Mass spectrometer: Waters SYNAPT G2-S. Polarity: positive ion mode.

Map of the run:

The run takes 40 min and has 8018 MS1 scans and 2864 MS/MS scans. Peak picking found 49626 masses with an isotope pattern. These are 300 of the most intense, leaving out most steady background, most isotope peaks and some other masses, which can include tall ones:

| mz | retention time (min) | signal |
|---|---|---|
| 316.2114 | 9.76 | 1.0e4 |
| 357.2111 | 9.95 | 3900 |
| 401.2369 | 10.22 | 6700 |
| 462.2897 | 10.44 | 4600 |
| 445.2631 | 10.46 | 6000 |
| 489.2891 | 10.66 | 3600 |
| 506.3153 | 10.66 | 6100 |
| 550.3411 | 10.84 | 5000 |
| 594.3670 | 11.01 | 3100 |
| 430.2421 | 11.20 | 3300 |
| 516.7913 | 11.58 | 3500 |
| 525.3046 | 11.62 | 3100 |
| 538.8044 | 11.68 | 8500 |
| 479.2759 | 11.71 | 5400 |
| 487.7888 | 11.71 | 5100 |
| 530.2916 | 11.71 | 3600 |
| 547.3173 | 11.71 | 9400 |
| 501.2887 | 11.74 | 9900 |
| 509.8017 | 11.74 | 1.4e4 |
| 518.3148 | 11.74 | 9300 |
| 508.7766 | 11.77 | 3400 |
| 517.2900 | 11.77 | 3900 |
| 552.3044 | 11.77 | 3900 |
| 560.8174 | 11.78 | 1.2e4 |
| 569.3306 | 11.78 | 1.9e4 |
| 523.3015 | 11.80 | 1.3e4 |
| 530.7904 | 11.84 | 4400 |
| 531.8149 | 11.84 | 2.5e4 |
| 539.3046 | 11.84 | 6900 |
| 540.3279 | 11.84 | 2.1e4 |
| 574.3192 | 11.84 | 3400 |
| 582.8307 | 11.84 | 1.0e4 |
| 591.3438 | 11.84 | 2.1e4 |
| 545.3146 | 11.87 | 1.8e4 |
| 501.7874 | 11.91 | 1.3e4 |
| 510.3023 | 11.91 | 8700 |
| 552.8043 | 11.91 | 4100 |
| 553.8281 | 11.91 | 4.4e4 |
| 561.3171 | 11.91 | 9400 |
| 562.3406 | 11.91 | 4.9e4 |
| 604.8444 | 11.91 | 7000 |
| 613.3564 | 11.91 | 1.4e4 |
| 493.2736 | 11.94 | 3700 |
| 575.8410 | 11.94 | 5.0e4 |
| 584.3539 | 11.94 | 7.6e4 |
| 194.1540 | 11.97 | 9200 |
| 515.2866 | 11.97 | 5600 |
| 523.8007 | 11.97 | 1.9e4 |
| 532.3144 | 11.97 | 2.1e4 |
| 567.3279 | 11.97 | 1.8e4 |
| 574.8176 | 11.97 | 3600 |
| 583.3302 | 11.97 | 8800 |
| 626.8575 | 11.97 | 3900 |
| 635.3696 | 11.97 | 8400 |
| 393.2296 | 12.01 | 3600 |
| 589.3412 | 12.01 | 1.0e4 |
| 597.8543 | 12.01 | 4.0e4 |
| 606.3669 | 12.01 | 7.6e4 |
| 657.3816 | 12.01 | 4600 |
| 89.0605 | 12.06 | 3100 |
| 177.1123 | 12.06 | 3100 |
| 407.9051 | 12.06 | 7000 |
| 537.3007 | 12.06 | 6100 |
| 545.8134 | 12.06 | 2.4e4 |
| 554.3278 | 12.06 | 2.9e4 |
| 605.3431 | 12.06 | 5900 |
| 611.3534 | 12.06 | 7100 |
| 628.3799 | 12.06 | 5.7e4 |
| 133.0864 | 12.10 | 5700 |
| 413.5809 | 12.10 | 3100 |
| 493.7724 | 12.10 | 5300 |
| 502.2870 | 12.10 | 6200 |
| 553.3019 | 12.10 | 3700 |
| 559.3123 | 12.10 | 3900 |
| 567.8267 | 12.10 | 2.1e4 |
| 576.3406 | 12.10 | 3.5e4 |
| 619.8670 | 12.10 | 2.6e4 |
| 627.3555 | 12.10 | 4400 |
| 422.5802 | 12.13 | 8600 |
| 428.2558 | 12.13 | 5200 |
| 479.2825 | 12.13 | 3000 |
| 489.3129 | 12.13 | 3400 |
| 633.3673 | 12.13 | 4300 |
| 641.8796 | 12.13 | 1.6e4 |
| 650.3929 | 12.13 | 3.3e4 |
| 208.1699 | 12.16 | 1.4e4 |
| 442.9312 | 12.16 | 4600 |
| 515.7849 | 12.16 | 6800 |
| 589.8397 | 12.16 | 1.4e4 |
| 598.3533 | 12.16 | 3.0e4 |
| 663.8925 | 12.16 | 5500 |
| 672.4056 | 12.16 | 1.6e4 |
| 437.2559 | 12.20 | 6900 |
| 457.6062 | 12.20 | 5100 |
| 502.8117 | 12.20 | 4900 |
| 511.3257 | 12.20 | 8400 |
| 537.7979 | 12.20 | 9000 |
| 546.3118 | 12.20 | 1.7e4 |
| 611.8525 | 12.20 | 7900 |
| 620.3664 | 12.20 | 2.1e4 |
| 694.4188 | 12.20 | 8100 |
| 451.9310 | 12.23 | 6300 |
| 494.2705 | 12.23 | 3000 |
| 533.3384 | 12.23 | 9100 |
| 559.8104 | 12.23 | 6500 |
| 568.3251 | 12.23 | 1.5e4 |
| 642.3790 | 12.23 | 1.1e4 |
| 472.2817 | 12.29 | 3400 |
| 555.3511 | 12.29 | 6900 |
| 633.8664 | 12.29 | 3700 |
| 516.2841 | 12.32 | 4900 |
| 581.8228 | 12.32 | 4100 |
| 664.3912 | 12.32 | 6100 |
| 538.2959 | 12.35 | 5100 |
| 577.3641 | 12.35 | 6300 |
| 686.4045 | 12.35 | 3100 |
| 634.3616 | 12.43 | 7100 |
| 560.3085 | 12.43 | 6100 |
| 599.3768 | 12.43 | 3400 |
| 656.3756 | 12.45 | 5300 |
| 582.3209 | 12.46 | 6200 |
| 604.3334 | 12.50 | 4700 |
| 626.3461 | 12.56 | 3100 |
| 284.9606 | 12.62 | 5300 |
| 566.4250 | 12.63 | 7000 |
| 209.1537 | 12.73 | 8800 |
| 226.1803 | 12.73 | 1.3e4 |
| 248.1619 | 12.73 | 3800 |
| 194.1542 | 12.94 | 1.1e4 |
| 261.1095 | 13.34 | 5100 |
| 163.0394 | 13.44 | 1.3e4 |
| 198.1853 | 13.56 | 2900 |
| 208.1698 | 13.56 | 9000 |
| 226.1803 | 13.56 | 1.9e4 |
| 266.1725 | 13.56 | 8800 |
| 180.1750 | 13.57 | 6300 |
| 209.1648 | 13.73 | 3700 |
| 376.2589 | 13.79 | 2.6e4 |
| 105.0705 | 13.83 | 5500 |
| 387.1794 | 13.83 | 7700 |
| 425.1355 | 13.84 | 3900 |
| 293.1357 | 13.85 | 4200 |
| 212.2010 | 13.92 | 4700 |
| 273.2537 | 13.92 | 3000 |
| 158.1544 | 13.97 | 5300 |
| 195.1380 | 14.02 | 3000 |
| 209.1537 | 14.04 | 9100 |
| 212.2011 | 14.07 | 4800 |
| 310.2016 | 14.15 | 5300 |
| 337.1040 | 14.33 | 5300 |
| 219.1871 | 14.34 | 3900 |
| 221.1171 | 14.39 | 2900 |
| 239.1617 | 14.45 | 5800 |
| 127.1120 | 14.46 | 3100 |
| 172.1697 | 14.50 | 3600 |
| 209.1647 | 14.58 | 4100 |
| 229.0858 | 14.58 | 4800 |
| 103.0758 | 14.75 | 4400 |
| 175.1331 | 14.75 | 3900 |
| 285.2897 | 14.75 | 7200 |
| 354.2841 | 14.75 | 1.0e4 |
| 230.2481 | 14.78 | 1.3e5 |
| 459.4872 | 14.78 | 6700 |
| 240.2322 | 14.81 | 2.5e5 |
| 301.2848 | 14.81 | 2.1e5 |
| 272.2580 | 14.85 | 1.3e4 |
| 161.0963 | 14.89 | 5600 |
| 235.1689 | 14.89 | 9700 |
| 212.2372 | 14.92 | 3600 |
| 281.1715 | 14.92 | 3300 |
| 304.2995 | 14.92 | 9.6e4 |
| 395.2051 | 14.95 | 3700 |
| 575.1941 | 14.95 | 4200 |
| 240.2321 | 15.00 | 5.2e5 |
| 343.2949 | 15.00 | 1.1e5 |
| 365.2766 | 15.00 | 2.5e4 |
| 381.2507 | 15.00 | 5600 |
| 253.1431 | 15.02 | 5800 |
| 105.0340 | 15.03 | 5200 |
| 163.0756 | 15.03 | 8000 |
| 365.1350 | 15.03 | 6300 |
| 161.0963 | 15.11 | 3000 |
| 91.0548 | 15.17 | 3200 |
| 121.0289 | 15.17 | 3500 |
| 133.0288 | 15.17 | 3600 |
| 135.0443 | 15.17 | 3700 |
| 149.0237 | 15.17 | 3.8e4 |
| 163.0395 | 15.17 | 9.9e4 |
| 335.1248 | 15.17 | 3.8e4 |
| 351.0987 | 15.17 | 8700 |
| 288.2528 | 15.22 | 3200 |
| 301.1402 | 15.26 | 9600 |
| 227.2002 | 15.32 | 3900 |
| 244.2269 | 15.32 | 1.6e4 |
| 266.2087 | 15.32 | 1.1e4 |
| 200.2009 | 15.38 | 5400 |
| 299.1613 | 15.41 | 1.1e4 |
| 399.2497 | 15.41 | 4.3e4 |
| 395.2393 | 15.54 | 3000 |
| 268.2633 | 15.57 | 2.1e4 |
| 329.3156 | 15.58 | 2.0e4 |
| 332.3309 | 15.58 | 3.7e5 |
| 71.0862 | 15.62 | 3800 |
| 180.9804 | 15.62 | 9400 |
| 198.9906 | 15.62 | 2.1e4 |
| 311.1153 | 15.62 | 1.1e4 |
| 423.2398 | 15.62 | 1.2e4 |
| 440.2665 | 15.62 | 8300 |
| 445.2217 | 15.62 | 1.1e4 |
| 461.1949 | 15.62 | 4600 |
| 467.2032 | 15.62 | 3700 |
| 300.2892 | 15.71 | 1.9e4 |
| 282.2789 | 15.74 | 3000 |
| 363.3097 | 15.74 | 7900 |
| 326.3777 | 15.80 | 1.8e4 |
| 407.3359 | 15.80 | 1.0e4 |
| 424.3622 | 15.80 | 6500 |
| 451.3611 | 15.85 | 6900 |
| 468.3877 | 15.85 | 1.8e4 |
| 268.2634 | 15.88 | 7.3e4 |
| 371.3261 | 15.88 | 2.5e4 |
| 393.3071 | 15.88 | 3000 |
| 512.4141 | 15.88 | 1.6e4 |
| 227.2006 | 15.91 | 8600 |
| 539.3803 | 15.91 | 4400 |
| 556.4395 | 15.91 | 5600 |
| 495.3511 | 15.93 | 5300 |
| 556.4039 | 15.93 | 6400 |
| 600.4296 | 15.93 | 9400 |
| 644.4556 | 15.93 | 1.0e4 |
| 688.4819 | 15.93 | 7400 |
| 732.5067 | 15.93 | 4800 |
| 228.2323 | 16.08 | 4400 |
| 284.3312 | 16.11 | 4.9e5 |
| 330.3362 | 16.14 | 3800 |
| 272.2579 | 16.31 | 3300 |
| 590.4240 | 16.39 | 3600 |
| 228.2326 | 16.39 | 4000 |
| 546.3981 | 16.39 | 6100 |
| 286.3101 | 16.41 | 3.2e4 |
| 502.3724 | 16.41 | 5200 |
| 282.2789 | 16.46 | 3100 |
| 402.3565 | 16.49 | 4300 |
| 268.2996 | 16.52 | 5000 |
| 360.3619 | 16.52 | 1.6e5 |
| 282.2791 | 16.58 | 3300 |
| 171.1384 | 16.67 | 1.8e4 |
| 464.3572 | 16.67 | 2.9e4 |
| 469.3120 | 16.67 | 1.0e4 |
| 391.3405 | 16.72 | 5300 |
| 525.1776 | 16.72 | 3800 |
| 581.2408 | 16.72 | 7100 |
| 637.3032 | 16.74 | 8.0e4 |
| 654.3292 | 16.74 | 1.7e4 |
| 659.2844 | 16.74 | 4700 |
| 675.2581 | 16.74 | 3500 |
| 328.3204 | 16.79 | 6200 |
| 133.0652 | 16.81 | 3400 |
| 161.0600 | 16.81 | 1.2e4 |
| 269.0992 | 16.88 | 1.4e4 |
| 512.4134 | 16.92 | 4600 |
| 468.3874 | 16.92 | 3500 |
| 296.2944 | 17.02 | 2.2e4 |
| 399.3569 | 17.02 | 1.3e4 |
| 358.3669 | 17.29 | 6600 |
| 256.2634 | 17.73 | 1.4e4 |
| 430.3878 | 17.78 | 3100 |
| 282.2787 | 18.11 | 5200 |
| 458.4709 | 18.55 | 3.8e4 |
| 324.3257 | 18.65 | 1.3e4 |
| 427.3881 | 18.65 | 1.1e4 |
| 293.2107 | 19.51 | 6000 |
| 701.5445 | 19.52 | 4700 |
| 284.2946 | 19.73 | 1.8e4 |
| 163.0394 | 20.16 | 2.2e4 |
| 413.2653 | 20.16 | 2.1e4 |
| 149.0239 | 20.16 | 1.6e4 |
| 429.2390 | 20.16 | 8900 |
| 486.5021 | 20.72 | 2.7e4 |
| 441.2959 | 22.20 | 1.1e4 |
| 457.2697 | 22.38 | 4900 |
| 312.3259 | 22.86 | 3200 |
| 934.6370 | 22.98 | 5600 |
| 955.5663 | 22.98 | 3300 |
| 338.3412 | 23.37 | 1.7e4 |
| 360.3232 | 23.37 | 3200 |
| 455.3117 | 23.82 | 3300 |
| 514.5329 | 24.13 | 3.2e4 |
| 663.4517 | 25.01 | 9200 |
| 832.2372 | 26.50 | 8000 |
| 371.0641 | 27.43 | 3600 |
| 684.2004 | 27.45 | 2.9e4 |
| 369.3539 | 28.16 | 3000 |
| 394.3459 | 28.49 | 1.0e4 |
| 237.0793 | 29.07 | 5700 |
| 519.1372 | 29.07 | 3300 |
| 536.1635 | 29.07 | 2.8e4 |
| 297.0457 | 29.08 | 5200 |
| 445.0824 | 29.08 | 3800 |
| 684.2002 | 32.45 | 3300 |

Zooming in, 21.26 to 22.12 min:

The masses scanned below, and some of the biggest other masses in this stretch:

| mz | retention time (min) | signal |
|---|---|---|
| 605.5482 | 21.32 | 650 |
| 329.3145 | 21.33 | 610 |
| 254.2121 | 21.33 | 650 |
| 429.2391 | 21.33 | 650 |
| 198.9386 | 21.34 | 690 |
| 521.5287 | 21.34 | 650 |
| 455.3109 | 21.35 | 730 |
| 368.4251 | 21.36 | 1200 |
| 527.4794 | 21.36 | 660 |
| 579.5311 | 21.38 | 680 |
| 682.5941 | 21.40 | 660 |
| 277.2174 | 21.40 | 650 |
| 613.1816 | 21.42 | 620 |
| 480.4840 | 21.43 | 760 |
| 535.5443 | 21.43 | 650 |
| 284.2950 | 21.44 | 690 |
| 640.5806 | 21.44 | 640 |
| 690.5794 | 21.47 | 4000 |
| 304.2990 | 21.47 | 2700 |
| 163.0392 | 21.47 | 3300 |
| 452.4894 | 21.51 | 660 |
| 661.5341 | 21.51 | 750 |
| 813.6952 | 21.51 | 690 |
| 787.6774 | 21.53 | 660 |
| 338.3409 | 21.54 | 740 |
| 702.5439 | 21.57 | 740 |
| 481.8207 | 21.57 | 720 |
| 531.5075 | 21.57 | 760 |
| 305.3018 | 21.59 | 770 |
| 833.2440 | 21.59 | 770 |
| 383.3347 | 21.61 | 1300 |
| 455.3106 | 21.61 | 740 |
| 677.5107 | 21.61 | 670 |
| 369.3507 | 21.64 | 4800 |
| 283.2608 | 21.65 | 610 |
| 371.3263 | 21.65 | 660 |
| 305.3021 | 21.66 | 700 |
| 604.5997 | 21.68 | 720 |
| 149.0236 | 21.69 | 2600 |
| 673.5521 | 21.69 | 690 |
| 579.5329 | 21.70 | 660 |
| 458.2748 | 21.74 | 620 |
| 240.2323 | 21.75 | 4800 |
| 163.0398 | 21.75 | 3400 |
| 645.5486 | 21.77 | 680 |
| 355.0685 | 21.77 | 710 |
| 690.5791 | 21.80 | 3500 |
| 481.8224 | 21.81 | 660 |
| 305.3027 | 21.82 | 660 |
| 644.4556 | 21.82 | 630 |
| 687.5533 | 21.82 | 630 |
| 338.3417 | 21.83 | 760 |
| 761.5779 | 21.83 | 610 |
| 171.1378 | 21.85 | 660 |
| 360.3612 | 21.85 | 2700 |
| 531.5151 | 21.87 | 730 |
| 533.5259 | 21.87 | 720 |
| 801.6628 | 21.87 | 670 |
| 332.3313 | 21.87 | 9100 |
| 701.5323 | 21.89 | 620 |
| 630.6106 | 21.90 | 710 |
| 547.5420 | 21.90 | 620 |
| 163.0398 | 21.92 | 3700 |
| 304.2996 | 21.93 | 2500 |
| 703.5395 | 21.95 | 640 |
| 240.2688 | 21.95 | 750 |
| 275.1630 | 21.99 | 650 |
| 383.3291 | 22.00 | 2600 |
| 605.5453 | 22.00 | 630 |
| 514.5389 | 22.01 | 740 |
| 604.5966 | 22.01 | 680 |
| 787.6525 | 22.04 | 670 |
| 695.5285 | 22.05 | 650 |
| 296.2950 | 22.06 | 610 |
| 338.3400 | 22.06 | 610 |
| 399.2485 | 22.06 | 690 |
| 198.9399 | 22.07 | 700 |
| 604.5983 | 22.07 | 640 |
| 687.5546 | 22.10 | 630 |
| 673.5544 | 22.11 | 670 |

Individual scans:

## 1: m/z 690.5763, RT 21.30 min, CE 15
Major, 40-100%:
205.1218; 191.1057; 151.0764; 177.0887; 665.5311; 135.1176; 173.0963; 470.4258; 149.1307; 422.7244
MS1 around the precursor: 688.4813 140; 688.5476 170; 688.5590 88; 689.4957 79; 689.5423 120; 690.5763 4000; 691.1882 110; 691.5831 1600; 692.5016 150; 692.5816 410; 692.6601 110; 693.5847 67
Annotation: Formula candidates: C41H76N3O5+ 0.19. Small ions: 135.1176 C10H15+.

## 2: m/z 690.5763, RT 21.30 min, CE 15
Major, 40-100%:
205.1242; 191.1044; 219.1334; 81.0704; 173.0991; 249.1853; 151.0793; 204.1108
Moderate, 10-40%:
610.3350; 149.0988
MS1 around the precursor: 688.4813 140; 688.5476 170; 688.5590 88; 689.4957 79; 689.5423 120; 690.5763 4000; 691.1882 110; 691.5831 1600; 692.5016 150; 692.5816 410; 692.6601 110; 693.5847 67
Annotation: Small ions: 81.0704 C6H9+.

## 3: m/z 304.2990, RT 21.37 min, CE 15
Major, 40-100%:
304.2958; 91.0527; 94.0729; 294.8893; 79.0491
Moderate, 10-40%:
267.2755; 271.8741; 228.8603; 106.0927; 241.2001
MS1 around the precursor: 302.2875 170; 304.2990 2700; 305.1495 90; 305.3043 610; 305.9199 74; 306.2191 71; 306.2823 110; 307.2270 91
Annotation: Best ion formula, uncertain: C21H38N+. This scan alone may not settle the call. Some main peaks are unassigned, so the spectrum may be mixed.

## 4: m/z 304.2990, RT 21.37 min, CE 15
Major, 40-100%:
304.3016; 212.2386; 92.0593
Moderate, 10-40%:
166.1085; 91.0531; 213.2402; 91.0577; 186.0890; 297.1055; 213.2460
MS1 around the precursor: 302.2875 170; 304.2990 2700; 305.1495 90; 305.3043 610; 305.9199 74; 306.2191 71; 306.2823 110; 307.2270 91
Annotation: Tentatively Benzododecinium, CCCCCCCCCCCC[N+](C)(C)Cc1ccccc1 or a related isomer (C21H38N, [M]+). Some main peaks are unassigned, so the spectrum may be mixed.

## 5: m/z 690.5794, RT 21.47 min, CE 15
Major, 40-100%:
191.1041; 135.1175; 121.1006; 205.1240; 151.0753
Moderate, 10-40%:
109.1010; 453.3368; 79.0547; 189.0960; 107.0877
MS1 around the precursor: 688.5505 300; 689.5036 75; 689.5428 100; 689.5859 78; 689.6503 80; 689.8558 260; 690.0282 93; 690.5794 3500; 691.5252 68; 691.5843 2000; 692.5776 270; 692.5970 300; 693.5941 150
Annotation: Small ions: 135.1175 C10H15+, 79.0547 C6H7+.

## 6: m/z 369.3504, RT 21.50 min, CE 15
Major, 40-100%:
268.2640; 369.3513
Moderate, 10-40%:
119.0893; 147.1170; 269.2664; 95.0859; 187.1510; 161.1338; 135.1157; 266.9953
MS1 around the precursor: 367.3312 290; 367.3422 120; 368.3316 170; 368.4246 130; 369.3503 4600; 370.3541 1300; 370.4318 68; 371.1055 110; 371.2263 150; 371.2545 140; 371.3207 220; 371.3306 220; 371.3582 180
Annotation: Best ion formula, uncertain: C27H45+. This spectrum alone may not be enough to confirm it. Some main peaks are unassigned, so the spectrum may be mixed.

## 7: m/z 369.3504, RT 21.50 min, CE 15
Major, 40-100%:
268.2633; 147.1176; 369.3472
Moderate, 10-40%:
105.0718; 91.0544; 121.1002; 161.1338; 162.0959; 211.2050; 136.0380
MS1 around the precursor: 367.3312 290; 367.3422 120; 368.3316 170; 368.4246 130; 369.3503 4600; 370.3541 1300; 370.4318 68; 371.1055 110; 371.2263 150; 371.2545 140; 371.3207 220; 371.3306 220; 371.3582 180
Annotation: Best ion formula, uncertain: C27H45+. This spectrum alone may not be enough to confirm it. Some main peaks are unassigned, so the spectrum may be mixed.

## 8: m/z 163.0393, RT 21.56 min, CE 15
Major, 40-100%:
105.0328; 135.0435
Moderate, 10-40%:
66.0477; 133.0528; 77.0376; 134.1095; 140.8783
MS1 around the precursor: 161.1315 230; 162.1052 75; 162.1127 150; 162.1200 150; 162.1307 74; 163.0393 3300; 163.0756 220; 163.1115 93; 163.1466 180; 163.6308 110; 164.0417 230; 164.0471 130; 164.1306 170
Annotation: C9H7O3+; most likely C9H6O3 as [M+H]+. No structure assigned. This scan alone may not settle the call.
Assigned peaks:
  77.0376 C6H5+
  105.0328 C7H5O+
  135.0435 C8H7O2+
Chance of each structure for C9H6O3 [M+H]+:
  3-hydroxycumarine, O=c1oc2ccccc2cc1O: 0.21
  not listed: 0.79

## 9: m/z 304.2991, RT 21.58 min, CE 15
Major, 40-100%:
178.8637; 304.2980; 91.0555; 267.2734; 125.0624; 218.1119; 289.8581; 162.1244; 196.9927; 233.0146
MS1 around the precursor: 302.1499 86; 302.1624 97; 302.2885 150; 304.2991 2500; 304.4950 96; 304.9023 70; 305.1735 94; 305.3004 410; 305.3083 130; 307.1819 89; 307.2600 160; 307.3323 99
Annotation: Unassigned.

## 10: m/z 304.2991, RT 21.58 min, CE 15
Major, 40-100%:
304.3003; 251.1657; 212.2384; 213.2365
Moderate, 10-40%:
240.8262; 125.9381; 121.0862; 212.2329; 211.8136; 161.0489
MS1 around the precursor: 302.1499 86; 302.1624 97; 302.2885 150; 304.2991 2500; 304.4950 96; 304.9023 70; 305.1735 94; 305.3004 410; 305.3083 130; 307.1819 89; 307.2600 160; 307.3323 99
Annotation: Best ion formula, uncertain: C21H38N+. Some main peaks are unassigned, so the spectrum may be mixed.

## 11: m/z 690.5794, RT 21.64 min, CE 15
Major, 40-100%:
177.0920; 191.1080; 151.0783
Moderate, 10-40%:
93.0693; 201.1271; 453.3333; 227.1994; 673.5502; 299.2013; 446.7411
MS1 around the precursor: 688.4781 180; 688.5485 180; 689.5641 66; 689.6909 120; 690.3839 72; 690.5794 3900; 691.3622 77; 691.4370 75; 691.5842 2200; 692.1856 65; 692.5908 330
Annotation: Precursor loses NH3 to 673.5502.

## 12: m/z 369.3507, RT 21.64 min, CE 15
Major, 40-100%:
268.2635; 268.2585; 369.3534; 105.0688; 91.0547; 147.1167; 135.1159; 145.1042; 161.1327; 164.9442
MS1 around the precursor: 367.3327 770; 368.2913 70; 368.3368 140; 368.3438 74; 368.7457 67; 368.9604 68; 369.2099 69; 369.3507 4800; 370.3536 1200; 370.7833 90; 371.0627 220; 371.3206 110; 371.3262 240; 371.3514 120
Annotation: Best ion formula, uncertain: C27H45+. This spectrum alone may not be enough to confirm it. Some main peaks are unassigned, so the spectrum may be mixed.

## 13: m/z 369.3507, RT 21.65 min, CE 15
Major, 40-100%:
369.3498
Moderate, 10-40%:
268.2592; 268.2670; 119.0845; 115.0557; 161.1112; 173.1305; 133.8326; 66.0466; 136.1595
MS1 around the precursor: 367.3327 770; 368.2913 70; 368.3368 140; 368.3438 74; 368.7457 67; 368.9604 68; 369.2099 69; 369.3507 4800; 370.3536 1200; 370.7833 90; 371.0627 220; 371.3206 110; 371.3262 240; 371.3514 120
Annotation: Unassigned.

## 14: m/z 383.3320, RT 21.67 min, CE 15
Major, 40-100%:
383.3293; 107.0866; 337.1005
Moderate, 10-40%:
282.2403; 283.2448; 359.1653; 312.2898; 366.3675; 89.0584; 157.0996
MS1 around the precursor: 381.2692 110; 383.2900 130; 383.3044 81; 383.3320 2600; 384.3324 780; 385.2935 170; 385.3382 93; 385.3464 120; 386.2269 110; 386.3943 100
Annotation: Small ions: 107.0866 C8H11+, 89.0584 C4H9O2+. Commonly read as 89.0584 (polyethylene glycol unit), though other structures fit.

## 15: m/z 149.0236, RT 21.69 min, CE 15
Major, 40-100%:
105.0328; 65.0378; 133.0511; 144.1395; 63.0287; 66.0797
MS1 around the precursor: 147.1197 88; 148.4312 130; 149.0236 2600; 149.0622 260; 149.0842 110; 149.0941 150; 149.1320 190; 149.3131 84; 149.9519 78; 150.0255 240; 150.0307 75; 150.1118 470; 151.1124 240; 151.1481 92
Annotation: Best ion formula, uncertain: C8H5O3+. Some main peaks are unassigned, so the spectrum may be mixed.

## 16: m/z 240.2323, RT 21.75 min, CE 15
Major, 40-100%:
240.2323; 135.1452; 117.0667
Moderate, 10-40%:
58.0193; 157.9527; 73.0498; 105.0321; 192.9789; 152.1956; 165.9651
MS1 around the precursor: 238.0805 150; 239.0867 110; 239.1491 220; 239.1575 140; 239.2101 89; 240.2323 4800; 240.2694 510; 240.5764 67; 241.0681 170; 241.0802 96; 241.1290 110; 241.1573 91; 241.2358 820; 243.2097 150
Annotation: No confident match or formula.

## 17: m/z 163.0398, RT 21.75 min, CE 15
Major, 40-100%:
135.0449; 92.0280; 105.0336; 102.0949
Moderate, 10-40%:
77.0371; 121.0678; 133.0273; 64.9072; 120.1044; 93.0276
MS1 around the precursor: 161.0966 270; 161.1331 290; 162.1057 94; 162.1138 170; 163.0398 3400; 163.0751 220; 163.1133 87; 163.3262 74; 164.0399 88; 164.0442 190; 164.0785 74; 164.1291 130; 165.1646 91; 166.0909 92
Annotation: C9H7O3+; most likely C9H6O3 as [M+H]+. No structure assigned. Some main peaks are unassigned, so the spectrum may be mixed.

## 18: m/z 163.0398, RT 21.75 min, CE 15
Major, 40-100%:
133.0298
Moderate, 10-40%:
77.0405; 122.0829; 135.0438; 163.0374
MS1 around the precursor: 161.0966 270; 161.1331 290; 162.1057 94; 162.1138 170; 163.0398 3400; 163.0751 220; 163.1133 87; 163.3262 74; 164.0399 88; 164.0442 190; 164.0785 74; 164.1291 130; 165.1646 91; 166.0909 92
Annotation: C9H7O3+; most likely C9H6O3 as [M+H]+. No structure assigned. This scan alone may not settle the call.
Assigned peaks:
  133.0298 C8H5O2+
  135.0438 C8H7O2+
  163.0374 C9H7O3+ precursor
Chance of each structure for C9H6O3 [M+H]+:
  3-hydroxycumarine, O=c1oc2ccccc2cc1O: 0.21
  not listed: 0.79

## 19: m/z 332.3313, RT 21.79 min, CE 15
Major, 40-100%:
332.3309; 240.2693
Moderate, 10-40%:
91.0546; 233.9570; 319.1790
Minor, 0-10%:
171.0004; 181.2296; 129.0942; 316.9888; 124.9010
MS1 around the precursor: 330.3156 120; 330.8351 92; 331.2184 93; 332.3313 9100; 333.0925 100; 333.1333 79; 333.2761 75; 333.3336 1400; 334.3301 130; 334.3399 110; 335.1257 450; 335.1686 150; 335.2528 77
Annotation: Tentatively Benzyl-dimethyl-tetradecylammonium, CCCCCCCCCCCCCC[N+](C)(C)Cc1ccccc1 or a related isomer (C23H42N, [M]+).
Assigned peaks:
  91.0546 C7H7+
  240.2693 C16H34N+
  332.3309 C23H42N+ precursor

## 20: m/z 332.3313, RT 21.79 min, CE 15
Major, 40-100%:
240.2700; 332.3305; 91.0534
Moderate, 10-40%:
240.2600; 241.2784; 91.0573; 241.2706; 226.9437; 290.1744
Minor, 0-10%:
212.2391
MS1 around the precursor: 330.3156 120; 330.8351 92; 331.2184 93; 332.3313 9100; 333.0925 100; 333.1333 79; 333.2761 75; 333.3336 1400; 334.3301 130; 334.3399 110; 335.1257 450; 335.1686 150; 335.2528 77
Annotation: Tentatively Benzyl-dimethyl-tetradecylammonium, CCCCCCCCCCCCCC[N+](C)(C)Cc1ccccc1 or a related isomer (C23H42N, [M]+).
Assigned peaks:
  91.0534 C7H7+
  240.2700 C16H34N+
  332.3305 C23H42N+ precursor

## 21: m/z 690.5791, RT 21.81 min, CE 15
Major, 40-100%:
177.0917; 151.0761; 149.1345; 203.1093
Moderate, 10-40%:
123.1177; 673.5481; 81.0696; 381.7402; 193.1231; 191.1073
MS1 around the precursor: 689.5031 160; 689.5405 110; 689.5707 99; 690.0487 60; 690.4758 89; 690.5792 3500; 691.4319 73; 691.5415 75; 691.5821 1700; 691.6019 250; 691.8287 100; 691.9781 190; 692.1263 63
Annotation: Precursor loses NH3 to 673.5481. Small ions: 123.1177 C9H15+.

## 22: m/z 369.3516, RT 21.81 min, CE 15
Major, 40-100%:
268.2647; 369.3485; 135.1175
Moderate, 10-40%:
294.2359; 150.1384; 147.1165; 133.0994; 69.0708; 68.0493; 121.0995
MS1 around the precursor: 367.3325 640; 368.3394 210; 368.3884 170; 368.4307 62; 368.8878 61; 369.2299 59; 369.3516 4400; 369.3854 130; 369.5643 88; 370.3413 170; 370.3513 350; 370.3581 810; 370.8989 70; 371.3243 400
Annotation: Best ion formula, uncertain: C27H45+. This spectrum alone may not be enough to confirm it. Some main peaks are unassigned, so the spectrum may be mixed.

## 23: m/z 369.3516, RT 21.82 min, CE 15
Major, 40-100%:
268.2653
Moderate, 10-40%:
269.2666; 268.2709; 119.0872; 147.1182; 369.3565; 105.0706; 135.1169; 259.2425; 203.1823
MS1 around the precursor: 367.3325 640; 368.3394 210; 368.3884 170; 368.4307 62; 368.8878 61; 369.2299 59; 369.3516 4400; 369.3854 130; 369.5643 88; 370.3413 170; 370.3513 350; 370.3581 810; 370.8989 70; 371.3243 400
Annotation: Best ion formula, uncertain: C27H45+. This spectrum alone may not be enough to confirm it. Some main peaks are unassigned, so the spectrum may be mixed.

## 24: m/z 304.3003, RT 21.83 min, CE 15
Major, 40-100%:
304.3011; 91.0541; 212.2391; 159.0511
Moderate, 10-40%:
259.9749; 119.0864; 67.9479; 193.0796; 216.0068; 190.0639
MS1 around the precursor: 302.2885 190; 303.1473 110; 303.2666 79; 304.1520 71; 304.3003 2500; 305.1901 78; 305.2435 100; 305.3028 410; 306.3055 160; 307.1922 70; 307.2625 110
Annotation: Tentatively Benzododecinium, CCCCCCCCCCCC[N+](C)(C)Cc1ccccc1 or a related isomer (C21H38N, [M]+). Some main peaks are unassigned, so the spectrum may be mixed.

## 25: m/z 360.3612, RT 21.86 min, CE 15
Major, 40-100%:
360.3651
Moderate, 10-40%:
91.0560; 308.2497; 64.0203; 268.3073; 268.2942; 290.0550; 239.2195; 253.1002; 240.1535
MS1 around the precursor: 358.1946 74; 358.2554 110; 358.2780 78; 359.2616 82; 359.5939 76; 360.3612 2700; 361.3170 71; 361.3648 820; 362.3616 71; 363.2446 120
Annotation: Best ion formula, uncertain: C25H46N+. Some main peaks are unassigned, so the spectrum may be mixed.

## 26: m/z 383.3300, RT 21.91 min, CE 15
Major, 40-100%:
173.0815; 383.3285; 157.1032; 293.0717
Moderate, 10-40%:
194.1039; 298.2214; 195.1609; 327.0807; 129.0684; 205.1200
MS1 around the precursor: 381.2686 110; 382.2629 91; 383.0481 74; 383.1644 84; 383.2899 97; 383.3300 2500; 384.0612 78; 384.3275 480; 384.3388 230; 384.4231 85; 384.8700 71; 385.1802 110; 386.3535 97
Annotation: No confident match or formula.

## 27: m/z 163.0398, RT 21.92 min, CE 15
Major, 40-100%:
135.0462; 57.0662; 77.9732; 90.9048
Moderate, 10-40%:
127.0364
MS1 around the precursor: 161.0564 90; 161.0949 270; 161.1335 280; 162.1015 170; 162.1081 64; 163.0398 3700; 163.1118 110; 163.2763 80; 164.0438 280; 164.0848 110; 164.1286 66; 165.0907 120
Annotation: Best ion formula, uncertain: C9H7O3+. This scan alone may not settle the call. Some main peaks are unassigned, so the spectrum may be mixed.

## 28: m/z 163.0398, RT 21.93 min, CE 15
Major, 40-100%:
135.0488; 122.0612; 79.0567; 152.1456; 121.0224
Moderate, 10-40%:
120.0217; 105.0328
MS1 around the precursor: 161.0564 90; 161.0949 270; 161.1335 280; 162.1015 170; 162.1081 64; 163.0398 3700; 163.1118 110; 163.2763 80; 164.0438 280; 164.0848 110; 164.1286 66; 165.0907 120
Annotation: Best ion formula, uncertain: C9H7O3+. This scan alone may not settle the call. Some main peaks are unassigned, so the spectrum may be mixed.

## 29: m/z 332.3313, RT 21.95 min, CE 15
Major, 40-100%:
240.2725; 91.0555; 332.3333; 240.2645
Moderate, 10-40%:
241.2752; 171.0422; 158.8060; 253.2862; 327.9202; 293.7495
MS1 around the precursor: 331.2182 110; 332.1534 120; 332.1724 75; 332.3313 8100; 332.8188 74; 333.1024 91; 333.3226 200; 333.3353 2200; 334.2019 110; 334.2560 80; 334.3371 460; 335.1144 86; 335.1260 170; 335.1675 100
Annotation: Best ion formula, uncertain: C23H42N+.

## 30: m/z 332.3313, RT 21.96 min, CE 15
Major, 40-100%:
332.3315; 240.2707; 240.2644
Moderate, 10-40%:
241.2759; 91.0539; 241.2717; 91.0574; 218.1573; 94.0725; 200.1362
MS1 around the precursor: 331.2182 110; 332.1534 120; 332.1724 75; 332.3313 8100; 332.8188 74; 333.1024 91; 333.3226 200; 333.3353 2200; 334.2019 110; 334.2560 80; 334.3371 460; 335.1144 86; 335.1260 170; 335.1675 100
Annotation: Best ion formula, uncertain: C23H42N+.

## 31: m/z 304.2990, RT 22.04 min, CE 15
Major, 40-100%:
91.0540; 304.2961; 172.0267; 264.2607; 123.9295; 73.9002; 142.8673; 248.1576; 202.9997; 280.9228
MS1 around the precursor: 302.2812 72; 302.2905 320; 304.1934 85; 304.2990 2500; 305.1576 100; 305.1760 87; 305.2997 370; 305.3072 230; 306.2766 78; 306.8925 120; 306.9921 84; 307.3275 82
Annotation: Not annotated.

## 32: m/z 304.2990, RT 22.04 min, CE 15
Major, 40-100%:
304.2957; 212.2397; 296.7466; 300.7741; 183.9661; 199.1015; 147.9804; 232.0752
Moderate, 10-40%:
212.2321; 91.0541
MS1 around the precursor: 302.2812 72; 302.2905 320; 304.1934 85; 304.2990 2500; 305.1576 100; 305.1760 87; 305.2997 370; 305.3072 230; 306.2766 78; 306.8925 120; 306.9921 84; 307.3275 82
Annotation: Best ion formula, uncertain: C21H38N+. This spectrum alone may not be enough to confirm it. Some main peaks are unassigned, so the spectrum may be mixed.

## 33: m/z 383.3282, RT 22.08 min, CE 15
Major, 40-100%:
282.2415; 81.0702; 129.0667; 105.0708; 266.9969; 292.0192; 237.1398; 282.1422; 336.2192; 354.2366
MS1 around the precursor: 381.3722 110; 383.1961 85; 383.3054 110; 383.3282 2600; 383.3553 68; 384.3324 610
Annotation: Formula candidates: C22H43N2O3+ 0.14. Small ions: 81.0702 C6H9+.

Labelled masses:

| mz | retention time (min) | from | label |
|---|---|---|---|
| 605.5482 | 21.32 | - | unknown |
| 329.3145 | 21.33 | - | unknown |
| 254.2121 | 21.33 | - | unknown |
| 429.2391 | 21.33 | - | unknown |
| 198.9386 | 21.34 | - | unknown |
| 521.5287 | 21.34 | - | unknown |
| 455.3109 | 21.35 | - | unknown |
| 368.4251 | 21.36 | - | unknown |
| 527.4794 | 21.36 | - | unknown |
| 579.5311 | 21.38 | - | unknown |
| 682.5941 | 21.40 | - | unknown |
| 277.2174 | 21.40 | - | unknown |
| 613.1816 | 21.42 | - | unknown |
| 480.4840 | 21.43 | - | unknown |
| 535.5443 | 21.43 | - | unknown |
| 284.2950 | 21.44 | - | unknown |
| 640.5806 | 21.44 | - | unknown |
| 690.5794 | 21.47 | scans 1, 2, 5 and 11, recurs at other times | unknown (perhaps background, or a peak's tail) |
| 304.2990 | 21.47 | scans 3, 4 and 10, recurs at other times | tentatively Benzododecinium or an isomer, C21H38N [M]+ (the spectrum may be mixed), usually a lab contaminant (perhaps background, or a peak's tail) |
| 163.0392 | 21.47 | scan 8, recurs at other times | probably C9H6O3 [M+H]+ (perhaps background, or a peak's tail) |
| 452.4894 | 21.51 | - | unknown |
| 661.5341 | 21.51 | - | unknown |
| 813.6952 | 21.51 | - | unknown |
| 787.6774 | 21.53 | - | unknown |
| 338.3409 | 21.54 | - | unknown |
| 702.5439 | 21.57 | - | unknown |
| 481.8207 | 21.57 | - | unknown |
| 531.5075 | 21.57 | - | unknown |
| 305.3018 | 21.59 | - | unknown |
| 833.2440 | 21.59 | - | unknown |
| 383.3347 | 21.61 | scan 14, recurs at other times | unknown (perhaps background, or a peak's tail) |
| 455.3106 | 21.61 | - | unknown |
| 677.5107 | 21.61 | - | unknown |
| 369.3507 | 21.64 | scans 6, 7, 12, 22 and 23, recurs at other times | tentatively C27H45+ (the spectrum may be mixed) (perhaps background, or a peak's tail) |
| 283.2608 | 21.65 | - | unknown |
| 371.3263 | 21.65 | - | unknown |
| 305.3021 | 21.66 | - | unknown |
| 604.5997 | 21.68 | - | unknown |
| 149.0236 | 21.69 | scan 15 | tentatively C8H5O3+ (the spectrum may be mixed) |
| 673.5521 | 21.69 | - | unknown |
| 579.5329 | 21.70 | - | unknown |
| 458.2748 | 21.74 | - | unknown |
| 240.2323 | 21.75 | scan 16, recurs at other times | unknown (perhaps background, or a peak's tail) |
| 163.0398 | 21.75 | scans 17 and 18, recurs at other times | probably C9H6O3 [M+H]+ (the spectrum may be mixed) (perhaps background, or a peak's tail) |
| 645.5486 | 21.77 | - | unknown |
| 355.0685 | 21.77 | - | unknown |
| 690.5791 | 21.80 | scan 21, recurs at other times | unknown (perhaps background, or a peak's tail) |
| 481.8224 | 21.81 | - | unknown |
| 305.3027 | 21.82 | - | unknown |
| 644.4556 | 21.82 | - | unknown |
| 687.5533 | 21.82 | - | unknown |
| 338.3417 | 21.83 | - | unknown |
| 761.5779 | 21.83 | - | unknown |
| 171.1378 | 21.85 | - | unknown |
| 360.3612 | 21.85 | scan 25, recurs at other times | tentatively C25H46N+ (the spectrum may be mixed) (perhaps background, or a peak's tail) |
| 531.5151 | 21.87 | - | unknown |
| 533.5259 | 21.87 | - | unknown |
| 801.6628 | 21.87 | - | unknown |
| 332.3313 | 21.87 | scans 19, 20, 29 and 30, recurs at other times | tentatively Benzyl-dimethyl-tetradecylammonium or an isomer, C23H42N [M]+, usually a lab contaminant (perhaps background, or a peak's tail) |
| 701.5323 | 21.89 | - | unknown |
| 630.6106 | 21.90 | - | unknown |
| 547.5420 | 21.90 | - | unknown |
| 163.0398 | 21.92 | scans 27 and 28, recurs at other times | tentatively C9H7O3+ (the spectrum may be mixed) (perhaps background, or a peak's tail) |
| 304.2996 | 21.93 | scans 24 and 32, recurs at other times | tentatively Benzododecinium or an isomer, C21H38N [M]+ (the spectrum may be mixed), usually a lab contaminant (perhaps background, or a peak's tail) |
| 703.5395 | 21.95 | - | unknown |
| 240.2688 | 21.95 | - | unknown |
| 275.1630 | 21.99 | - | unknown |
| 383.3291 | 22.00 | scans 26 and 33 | unknown |
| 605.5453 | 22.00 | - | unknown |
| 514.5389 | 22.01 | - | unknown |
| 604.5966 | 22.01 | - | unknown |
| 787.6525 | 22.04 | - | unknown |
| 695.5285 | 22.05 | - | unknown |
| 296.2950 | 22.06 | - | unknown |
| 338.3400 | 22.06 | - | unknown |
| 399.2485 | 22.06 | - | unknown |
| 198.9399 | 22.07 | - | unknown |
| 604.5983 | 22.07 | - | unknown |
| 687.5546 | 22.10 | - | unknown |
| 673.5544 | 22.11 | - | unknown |